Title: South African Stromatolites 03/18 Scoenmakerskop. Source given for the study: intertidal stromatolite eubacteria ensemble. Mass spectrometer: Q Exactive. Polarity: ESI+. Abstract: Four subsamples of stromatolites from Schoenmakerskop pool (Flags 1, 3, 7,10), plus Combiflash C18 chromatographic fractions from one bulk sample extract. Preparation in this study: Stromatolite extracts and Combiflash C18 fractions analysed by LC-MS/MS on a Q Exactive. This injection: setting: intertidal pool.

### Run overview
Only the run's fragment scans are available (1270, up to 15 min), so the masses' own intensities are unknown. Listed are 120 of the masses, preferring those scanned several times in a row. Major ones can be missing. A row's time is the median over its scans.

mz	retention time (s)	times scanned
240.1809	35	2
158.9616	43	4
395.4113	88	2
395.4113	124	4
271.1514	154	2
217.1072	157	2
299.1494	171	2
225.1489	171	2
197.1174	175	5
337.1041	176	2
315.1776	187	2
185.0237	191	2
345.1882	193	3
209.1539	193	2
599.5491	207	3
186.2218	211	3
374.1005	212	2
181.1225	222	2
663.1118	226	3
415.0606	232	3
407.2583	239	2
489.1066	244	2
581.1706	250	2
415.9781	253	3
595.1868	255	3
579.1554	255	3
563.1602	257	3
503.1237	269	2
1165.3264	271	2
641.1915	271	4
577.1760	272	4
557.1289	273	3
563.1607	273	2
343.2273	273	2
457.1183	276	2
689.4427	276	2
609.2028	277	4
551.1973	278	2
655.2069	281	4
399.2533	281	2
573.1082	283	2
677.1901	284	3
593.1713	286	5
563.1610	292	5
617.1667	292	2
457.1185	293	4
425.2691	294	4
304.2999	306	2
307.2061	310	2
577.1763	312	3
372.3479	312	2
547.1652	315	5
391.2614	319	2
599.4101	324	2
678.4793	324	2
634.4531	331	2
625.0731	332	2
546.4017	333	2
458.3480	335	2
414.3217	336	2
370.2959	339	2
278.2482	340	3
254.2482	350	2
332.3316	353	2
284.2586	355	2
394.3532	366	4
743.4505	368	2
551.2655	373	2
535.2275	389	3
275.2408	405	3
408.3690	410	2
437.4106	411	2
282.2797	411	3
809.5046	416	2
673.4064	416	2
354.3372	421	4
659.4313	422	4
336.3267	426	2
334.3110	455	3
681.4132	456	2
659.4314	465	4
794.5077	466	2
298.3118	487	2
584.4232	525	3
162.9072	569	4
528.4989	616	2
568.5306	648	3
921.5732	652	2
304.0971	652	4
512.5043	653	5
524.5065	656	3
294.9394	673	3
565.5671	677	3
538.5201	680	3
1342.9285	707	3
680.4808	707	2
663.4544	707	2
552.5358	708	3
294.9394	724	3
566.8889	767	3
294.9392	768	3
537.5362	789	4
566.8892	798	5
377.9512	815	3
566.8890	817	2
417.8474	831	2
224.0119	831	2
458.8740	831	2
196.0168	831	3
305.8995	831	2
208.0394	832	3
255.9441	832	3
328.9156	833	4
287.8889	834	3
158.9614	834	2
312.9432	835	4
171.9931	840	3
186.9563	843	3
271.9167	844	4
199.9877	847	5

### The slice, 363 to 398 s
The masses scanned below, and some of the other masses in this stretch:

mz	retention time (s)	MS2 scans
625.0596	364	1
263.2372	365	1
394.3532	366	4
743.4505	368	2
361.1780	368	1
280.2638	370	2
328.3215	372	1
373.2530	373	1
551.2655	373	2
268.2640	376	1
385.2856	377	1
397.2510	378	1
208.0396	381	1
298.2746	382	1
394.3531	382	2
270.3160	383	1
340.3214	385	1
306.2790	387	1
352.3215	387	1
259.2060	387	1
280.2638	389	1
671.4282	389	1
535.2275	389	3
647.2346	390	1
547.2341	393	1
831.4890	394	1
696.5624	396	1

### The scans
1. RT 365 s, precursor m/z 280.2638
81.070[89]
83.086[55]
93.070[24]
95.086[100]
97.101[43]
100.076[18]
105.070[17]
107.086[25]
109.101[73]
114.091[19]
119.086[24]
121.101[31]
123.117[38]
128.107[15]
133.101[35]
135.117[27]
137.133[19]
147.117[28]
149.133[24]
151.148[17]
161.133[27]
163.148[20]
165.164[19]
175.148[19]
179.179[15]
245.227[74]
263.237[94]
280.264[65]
Composition C18H34NO+; not identified further. (p = 0.99).
Fragment ions: 81.070 = C6H9+; 83.086 = C6H11+; 93.070 = C7H9+; 95.086 = C7H11+; 97.101 = C7H13+; 100.076 = C5H10NO+; 105.070 = C8H9+; 107.086 = C8H11+; 109.101 = C8H13+; 114.091 = C6H12NO+; 119.086 = C9H11+; 121.101 = C9H13+; 123.117 = C9H15+; 128.107 = C7H14NO+; 133.101 = C10H13+; 135.117 = C10H15+; 137.133 = C10H17+; 147.117 = C11H15+; 149.133 = C11H17+; 151.148 = C11H19+; 163.148 = C12H19+; 165.164 = C12H21+; 179.179 = C13H23+; 245.227 = C18H29+ loss of H2O + NH3; 263.237 = C18H31O+ loss of NH3; 280.264 = precursor

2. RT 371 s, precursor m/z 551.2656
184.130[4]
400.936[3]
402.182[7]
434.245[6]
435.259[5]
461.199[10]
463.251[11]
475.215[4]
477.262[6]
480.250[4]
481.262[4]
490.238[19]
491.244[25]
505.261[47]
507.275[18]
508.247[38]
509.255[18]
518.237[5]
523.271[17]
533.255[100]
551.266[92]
C33H35N4O4+; most likely C33H34N4O4 as [M+H]+. No structure assigned. (p = 0.87). Likely class: Tetrapyrroles and derivatives.
Fragment ions: 402.182 = C24H24N3O3+; 463.251 = C30H31N4O+ loss of C3H4O3; 491.244 = C31H31N4O2+ loss of C2H4O2; 505.261 = C32H33N4O2+ loss of CH2O2; 507.275 = C32H35N4O2+ loss of CO2; 508.247 = C31H32N4O3+•; 509.255 = C31H33N4O3+ loss of C2H2O; 523.271 = C32H35N4O3+ loss of CO; 533.255 = C33H33N4O3+ loss of H2O; 551.266 = precursor

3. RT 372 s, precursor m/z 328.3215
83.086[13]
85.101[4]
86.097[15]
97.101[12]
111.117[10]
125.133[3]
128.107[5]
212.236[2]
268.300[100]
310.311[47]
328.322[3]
C20H42NO2+; most likely C20H41NO2 as [M+H]+. No structure assigned. (p = 0.96).
Fragment ions: 83.086 = C6H11+; 86.097 = C5H12N+; 97.101 = C7H13+; 111.117 = C8H15+; 128.107 = C7H14NO+; 268.300 = C18H38N+ loss of C2H4O2; 310.311 = C20H40NO+ loss of H2O; 328.322 = precursor
Possible structures for C20H41NO2 [M+H]+ (probability): 0.10 N-[(2S,3R)-3-hydroxyoctadecan-2-yl]acetamide, CCCCCCCCCCCCCCCC(O)C(C)NC(C)=O; 0.10 N-(18-hydroxyoctadecyl)acetamide, CC(=O)NCCCCCCCCCCCCCCCCCCO; 0.09 CCCCCCC(O)CCCCCCCCCCCNC(C)=O (in silico); 0.71 something else

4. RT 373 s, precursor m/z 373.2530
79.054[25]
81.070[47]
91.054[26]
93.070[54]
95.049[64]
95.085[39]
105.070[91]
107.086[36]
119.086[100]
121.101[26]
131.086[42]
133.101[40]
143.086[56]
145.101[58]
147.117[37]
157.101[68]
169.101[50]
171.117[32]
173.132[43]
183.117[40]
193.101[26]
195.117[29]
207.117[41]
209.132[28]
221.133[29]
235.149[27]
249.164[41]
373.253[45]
Tentative composition C27H33O+. This ion alone may not settle the call. (p = 0.65).
Fragment ions: 79.054 = C6H7+; 81.070 = C6H9+; 91.054 = C7H7+; 93.070 = C7H9+; 95.049 = C6H7O+; 95.085 = C7H11+; 105.070 = C8H9+; 107.086 = C8H11+; 119.086 = C9H11+; 121.101 = C9H13+; 131.086 = C10H11+; 133.101 = C10H13+; 143.086 = C11H11+; 145.101 = C11H13+; 147.117 = C11H15+; 157.101 = C12H13+; 169.101 = C13H13+; 171.117 = C13H15+; 173.132 = C13H17+; 183.117 = C14H15+; 193.101 = C15H13+; 195.117 = C15H15+; 207.117 = C16H15+; 209.132 = C16H17+; 221.133 = C17H17+; 235.149 = C18H19+; 249.164 = C19H21+; 373.253 = precursor

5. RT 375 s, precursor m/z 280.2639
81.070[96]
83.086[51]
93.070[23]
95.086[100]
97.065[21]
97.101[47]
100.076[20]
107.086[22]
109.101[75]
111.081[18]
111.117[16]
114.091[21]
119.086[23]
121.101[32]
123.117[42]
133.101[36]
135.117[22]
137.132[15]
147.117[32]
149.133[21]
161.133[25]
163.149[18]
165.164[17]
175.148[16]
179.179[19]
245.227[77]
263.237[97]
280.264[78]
Composition C18H34NO+; not identified further. (p = 0.99).
Fragment ions: 81.070 = C6H9+; 83.086 = C6H11+; 93.070 = C7H9+; 95.086 = C7H11+; 97.065 = C6H9O+; 97.101 = C7H13+; 100.076 = C5H10NO+; 107.086 = C8H11+; 109.101 = C8H13+; 111.081 = C7H11O+; 111.117 = C8H15+; 114.091 = C6H12NO+; 119.086 = C9H11+; 121.101 = C9H13+; 123.117 = C9H15+; 133.101 = C10H13+; 135.117 = C10H15+; 137.132 = C10H17+; 147.117 = C11H15+; 149.133 = C11H17+; 163.149 = C12H19+; 165.164 = C12H21+; 179.179 = C13H23+; 245.227 = C18H29+ loss of H2O + NH3; 263.237 = C18H31O+ loss of NH3; 280.264 = precursor

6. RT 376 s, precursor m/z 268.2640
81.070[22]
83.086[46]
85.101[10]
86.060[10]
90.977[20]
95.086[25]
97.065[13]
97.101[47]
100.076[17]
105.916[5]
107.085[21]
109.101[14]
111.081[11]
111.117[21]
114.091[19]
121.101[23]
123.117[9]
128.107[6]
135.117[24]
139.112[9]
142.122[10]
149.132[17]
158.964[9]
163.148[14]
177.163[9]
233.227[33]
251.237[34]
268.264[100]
Composition C17H34NO+; not identified further. (p = 1.00).
Fragment ions: 81.070 = C6H9+; 83.086 = C6H11+; 85.101 = C6H13+; 86.060 = C4H8NO+; 95.086 = C7H11+; 97.065 = C6H9O+; 97.101 = C7H13+; 100.076 = C5H10NO+; 107.085 = C8H11+; 109.101 = C8H13+; 111.081 = C7H11O+; 111.117 = C8H15+; 114.091 = C6H12NO+; 121.101 = C9H13+; 123.117 = C9H15+; 128.107 = C7H14NO+; 135.117 = C10H15+; 139.112 = C9H15O+; 142.122 = C8H16NO+; 233.227 = C17H29+ loss of H2O + NH3; 251.237 = C17H31O+ loss of NH3; 268.264 = precursor

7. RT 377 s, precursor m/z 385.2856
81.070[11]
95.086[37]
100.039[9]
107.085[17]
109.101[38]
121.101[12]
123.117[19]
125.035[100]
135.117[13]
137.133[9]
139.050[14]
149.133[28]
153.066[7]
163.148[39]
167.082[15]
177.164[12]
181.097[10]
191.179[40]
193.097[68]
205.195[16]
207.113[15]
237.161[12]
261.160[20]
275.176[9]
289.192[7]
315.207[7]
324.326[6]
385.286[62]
Tentative formulas, best first: C24H37N2O2+ 0.78. If C24H37N2O2+: fragment formulas: 315.207 C19H27N2O2+, 289.192 C17H25N2O2+, 275.176 C16H23N2O2+, 261.160 C15H21N2O2+, 237.161 C13H21N2O2+, 207.113 C11H15N2O2+, 205.195 C15H25+, 193.097 C10H13N2O2+, 191.179 C14H23+, 181.097 C9H13N2O2+, 177.164 C13H21+, 167.082 C8H11N2O2+, 163.148 C12H19+, 153.066 C7H9N2O2+, 149.133 C11H17+, 139.050 C6H7N2O2+, 137.133 C10H17+, 135.117 C10H15+, 125.035 C5H5N2O2+, 123.117 C9H15+, 121.101 C9H13+, 109.101 C8H13+, 107.085 C8H11+, 100.039 C4H6NO2+, 95.086 C7H11+, 81.070 C6H9+. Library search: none.

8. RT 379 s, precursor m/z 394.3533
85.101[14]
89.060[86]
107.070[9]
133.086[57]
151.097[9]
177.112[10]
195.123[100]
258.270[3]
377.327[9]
C21H48NO5+; most likely C21H44O5 as [M+NH4]+. No structure assigned. (p = 0.98). Likely class: Organooxygen compounds.
Fragment ions: 85.101 = C6H13+; 107.070 = C4H11O3+; 151.097 = C6H15O4+; 195.123 = C8H19O5+; 377.327 = C21H45O5+ loss of NH3
Possible structures for C21H44O5 [M+NH4]+ (probability): 0.13 2-[2-[2-(2-tridecoxyethoxy)ethoxy]ethoxy]ethanol, CCCCCCCCCCCCCOCCOCCOCCOCCO; 0.06 2-[2-[2-(2-tridecan-7-yloxyethoxy)ethoxy]ethoxy]ethanol, CCCCCCC(CCCCCC)OCCOCCOCCOCCO; 0.04 CCCCCCCCCCCC(C)OCCOCCOCCOCCO (in silico); 0.77 something else

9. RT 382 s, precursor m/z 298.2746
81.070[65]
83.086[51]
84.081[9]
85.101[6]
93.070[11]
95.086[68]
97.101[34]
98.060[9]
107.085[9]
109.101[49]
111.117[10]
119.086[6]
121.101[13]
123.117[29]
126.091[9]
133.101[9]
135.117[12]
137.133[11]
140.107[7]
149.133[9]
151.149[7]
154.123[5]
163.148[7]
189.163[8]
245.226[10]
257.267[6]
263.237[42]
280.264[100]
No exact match. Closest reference: FA 18:2 ([M+H]+ 281.2475), shifted by +17.0265 (+H3N). 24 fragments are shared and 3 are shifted. Ion formula C18H36NO2+. Treat the relationship as a lead only.
Fragment ions: 81.070 = C6H9+; 83.086 = C6H11+; 85.101 = C6H13+; 93.070 = C7H9+; 95.086 = C7H11+; 97.101 = C7H13+; 107.085 = C8H11+; 109.101 = C8H13+; 111.117 = C8H15+; 119.086 = C9H11+; 121.101 = C9H13+; 123.117 = C9H15+; 133.101 = C10H13+; 135.117 = C10H15+; 137.133 = C10H17+; 149.133 = C11H17+; 151.149 = C11H19+; 154.123 = C9H16NO+; 163.148 = C12H19+; 245.226 = C18H29+ loss of 2 H2O + NH3; 263.237 = C18H31O+ loss of H2O + NH3; 280.264 = C18H34NO+ loss of H2O

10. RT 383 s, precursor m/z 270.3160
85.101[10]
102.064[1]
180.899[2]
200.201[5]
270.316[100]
Composition C18H40N+; not identified further. (p = 1.00). Likely class: Organonitrogen compounds.
Fragment ions: 85.101 = C6H13+; 270.316 = precursor

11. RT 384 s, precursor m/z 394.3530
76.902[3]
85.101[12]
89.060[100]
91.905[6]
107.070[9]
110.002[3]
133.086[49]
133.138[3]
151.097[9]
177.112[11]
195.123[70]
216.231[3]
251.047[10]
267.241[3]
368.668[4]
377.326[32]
C21H48NO5+; most likely C21H44O5 as [M+NH4]+. No structure assigned. (p = 0.95).
Fragment ions: 85.101 = C6H13+; 107.070 = C4H11O3+; 151.097 = C6H15O4+; 195.123 = C8H19O5+; 377.326 = C21H45O5+ loss of NH3
Possible structures for C21H44O5 [M+NH4]+ (probability): 0.13 2-[2-[2-(2-tridecoxyethoxy)ethoxy]ethoxy]ethanol, CCCCCCCCCCCCCOCCOCCOCCOCCO; 0.06 2-[2-[2-(2-tridecan-7-yloxyethoxy)ethoxy]ethoxy]ethanol, CCCCCCC(CCCCCC)OCCOCCOCCOCCO; 0.04 CCCCCCCCCCCC(C)OCCOCCOCCOCCO (in silico); 0.77 something else

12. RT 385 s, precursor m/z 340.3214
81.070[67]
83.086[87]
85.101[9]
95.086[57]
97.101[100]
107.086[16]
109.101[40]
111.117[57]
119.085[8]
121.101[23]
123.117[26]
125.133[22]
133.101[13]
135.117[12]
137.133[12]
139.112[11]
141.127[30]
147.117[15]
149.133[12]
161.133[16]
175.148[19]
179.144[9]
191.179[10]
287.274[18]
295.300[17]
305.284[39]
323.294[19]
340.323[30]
Composition C21H42NO2+; not identified further. (p = 0.99).
Fragment ions: 81.070 = C6H9+; 83.086 = C6H11+; 85.101 = C6H13+; 95.086 = C7H11+; 97.101 = C7H13+; 107.086 = C8H11+; 109.101 = C8H13+; 111.117 = C8H15+; 119.085 = C9H11+; 121.101 = C9H13+; 123.117 = C9H15+; 125.133 = C9H17+; 133.101 = C10H13+; 135.117 = C10H15+; 137.133 = C10H17+; 139.112 = C9H15O+; 141.127 = C9H17O+; 147.117 = C11H15+; 149.133 = C11H17+; 161.133 = C12H17+; 175.148 = C13H19+; 179.144 = C12H19O+; 287.274 = C21H35+ loss of 2 H2O + NH3; 295.300 = C20H39O+ loss of CH3NO; 305.284 = C21H37O+ loss of H2O + NH3; 323.294 = C21H39O2+ loss of NH3; 340.323 = precursor

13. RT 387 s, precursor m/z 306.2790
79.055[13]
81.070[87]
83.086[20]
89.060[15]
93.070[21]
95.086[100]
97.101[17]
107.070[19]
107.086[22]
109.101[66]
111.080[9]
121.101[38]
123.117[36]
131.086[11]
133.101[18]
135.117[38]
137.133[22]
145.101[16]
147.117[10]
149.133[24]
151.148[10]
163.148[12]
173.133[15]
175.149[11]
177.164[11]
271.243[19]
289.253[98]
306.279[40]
Composition C20H36NO+; not identified further. (p = 0.99).
Fragment ions: 79.055 = C6H7+; 81.070 = C6H9+; 83.086 = C6H11+; 93.070 = C7H9+; 95.086 = C7H11+; 97.101 = C7H13+; 107.086 = C8H11+; 109.101 = C8H13+; 111.080 = C7H11O+; 121.101 = C9H13+; 123.117 = C9H15+; 131.086 = C10H11+; 133.101 = C10H13+; 135.117 = C10H15+; 137.133 = C10H17+; 145.101 = C11H13+; 147.117 = C11H15+; 149.133 = C11H17+; 151.148 = C11H19+; 163.148 = C12H19+; 175.149 = C13H19+; 177.164 = C13H21+; 271.243 = C20H31+ loss of H2O + NH3; 289.253 = C20H33O+ loss of NH3; 306.279 = precursor

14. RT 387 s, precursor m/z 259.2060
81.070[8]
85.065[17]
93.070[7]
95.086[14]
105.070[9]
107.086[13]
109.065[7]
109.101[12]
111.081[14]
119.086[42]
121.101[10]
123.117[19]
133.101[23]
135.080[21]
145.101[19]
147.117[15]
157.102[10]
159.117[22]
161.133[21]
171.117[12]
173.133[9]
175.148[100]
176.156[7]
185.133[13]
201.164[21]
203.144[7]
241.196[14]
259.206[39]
Composition C18H27O+; not identified further. (p = 1.00).
Fragment ions: 81.070 = C6H9+; 85.065 = C5H9O+; 93.070 = C7H9+; 95.086 = C7H11+; 105.070 = C8H9+; 107.086 = C8H11+; 109.065 = C7H9O+; 109.101 = C8H13+; 111.081 = C7H11O+; 119.086 = C9H11+; 121.101 = C9H13+; 123.117 = C9H15+; 133.101 = C10H13+; 135.080 = C9H11O+; 145.101 = C11H13+; 147.117 = C11H15+; 157.102 = C12H13+; 159.117 = C12H15+; 161.133 = C12H17+ loss of C6H10O; 171.117 = C13H15+ loss of C5H12O; 173.133 = C13H17+ loss of C5H10O; 175.148 = C13H19+ loss of C5H8O; 185.133 = C14H17+ loss of C4H10O; 201.164 = C15H21+ loss of C3H6O; 203.144 = C14H19O+ loss of C4H8; 241.196 = C18H25+ loss of H2O; 259.206 = precursor

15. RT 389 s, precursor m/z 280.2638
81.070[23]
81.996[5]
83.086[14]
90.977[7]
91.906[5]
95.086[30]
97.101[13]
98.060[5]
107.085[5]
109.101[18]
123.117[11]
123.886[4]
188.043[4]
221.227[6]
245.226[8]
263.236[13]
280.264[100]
Composition C18H34NO+; not identified further. (p = 1.00).
Fragment ions: 81.070 = C6H9+; 83.086 = C6H11+; 95.086 = C7H11+; 97.101 = C7H13+; 98.060 = C5H8NO+; 107.085 = C8H11+; 109.101 = C8H13+; 123.117 = C9H15+; 221.227 = C16H29+ loss of C2H5NO; 245.226 = C18H29+ loss of H2O + NH3; 263.236 = C18H31O+ loss of NH3; 280.264 = precursor

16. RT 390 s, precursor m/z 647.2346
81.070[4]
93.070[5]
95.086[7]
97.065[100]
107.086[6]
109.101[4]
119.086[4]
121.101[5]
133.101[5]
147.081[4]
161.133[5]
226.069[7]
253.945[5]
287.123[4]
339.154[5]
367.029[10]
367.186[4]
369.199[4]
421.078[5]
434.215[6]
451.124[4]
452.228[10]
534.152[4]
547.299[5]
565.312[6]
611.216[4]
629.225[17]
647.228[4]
Tentative composition C32H39O14+. (p = 0.59).
Fragment ions: 93.070 = C7H9+; 95.086 = C7H11+; 97.065 = C6H9O+; 107.086 = C8H11+; 109.101 = C8H13+; 121.101 = C9H13+; 133.101 = C10H13+; 161.133 = C12H17+; 367.029 = C15H11O11+; 421.078 = C19H17O11+; 629.225 = C32H37O13+ loss of H2O; 647.228 = precursor

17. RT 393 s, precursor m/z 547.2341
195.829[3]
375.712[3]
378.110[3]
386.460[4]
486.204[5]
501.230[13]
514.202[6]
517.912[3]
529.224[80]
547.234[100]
C33H31N4O4+; most likely C33H30N4O4 as [M+H]+. No structure assigned. (p = 0.72).
Fragment ions: 501.230 = C32H29N4O2+ loss of CH2O2; 529.224 = C33H29N4O3+ loss of H2O; 547.234 = precursor
Possible structures for C33H30N4O4 [M+H]+ (probability): 0.11 C=CC1=C(C)c2cc3[nH]c(cc4nc5c6c7[nH]c(cc1n2)c(C)c7C(=O)OC6(O)C(=O)CCC5C4C)c(C)c3C=C (in silico); 0.89 something else

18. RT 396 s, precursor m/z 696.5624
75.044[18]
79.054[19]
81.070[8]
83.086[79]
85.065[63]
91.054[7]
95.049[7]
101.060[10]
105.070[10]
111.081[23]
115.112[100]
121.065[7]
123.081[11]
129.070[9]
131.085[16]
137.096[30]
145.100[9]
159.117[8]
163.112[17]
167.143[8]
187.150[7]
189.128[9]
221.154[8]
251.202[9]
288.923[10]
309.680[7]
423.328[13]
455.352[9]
C37H78NO10+; most likely C37H74O10 as [M+NH4]+. No structure assigned. (p = 0.70).
Fragment ions: 75.044 = C3H7O2+; 79.054 = C6H7+; 81.070 = C6H9+; 83.086 = C6H11+; 85.065 = C5H9O+; 91.054 = C7H7+; 95.049 = C6H7O+; 101.060 = C5H9O2+; 105.070 = C8H9+; 111.081 = C7H11O+; 115.112 = C7H15O+; 121.065 = C8H9O+; 123.081 = C8H11O+; 129.070 = C10H9+; 131.085 = C10H11+; 137.096 = C9H13O+; 145.100 = C11H13+; 159.117 = C12H15+; 163.112 = C11H15O+; 167.143 = C11H19O+; 189.128 = C13H17O+; 221.154 = C14H21O2+; 251.202 = C16H27O2+
Possible structures for C37H74O10 [M+NH4]+ (probability): 0.35 4,6,8,10,12,14,16,18,20,22-decamethoxyheptacos-1-ene, C=CCC(CC(CC(CC(CC(CC(CC(CC(CC(CC(CCCCC)OC)OC)OC)OC)OC)OC)OC)OC)OC)OC; 0.65 something else

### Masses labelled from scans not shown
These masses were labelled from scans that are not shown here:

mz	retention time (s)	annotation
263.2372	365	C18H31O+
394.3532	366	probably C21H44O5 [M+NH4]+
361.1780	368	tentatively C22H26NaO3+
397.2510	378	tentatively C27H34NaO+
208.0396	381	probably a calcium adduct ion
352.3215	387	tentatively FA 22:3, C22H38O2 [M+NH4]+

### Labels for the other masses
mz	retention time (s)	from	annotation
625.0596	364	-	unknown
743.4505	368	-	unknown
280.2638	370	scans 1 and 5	C18H34NO+
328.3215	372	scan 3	probably C20H41NO2 [M+H]+
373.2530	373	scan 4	tentatively C27H33O+
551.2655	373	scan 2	probably C33H34N4O4 [M+H]+
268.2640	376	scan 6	C17H34NO+
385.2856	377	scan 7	unknown
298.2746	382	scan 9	C18H36NO2+
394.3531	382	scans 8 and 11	probably C21H44O5 [M+NH4]+
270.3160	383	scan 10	C18H40N+
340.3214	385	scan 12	C21H42NO2+
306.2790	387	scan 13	C20H36NO+
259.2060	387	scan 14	C18H27O+
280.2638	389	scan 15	C18H34NO+
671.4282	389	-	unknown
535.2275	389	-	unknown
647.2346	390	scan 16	tentatively C32H39O14+
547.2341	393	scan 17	probably C33H30N4O4 [M+H]+
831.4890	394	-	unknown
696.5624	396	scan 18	probably C37H74O10 [M+NH4]+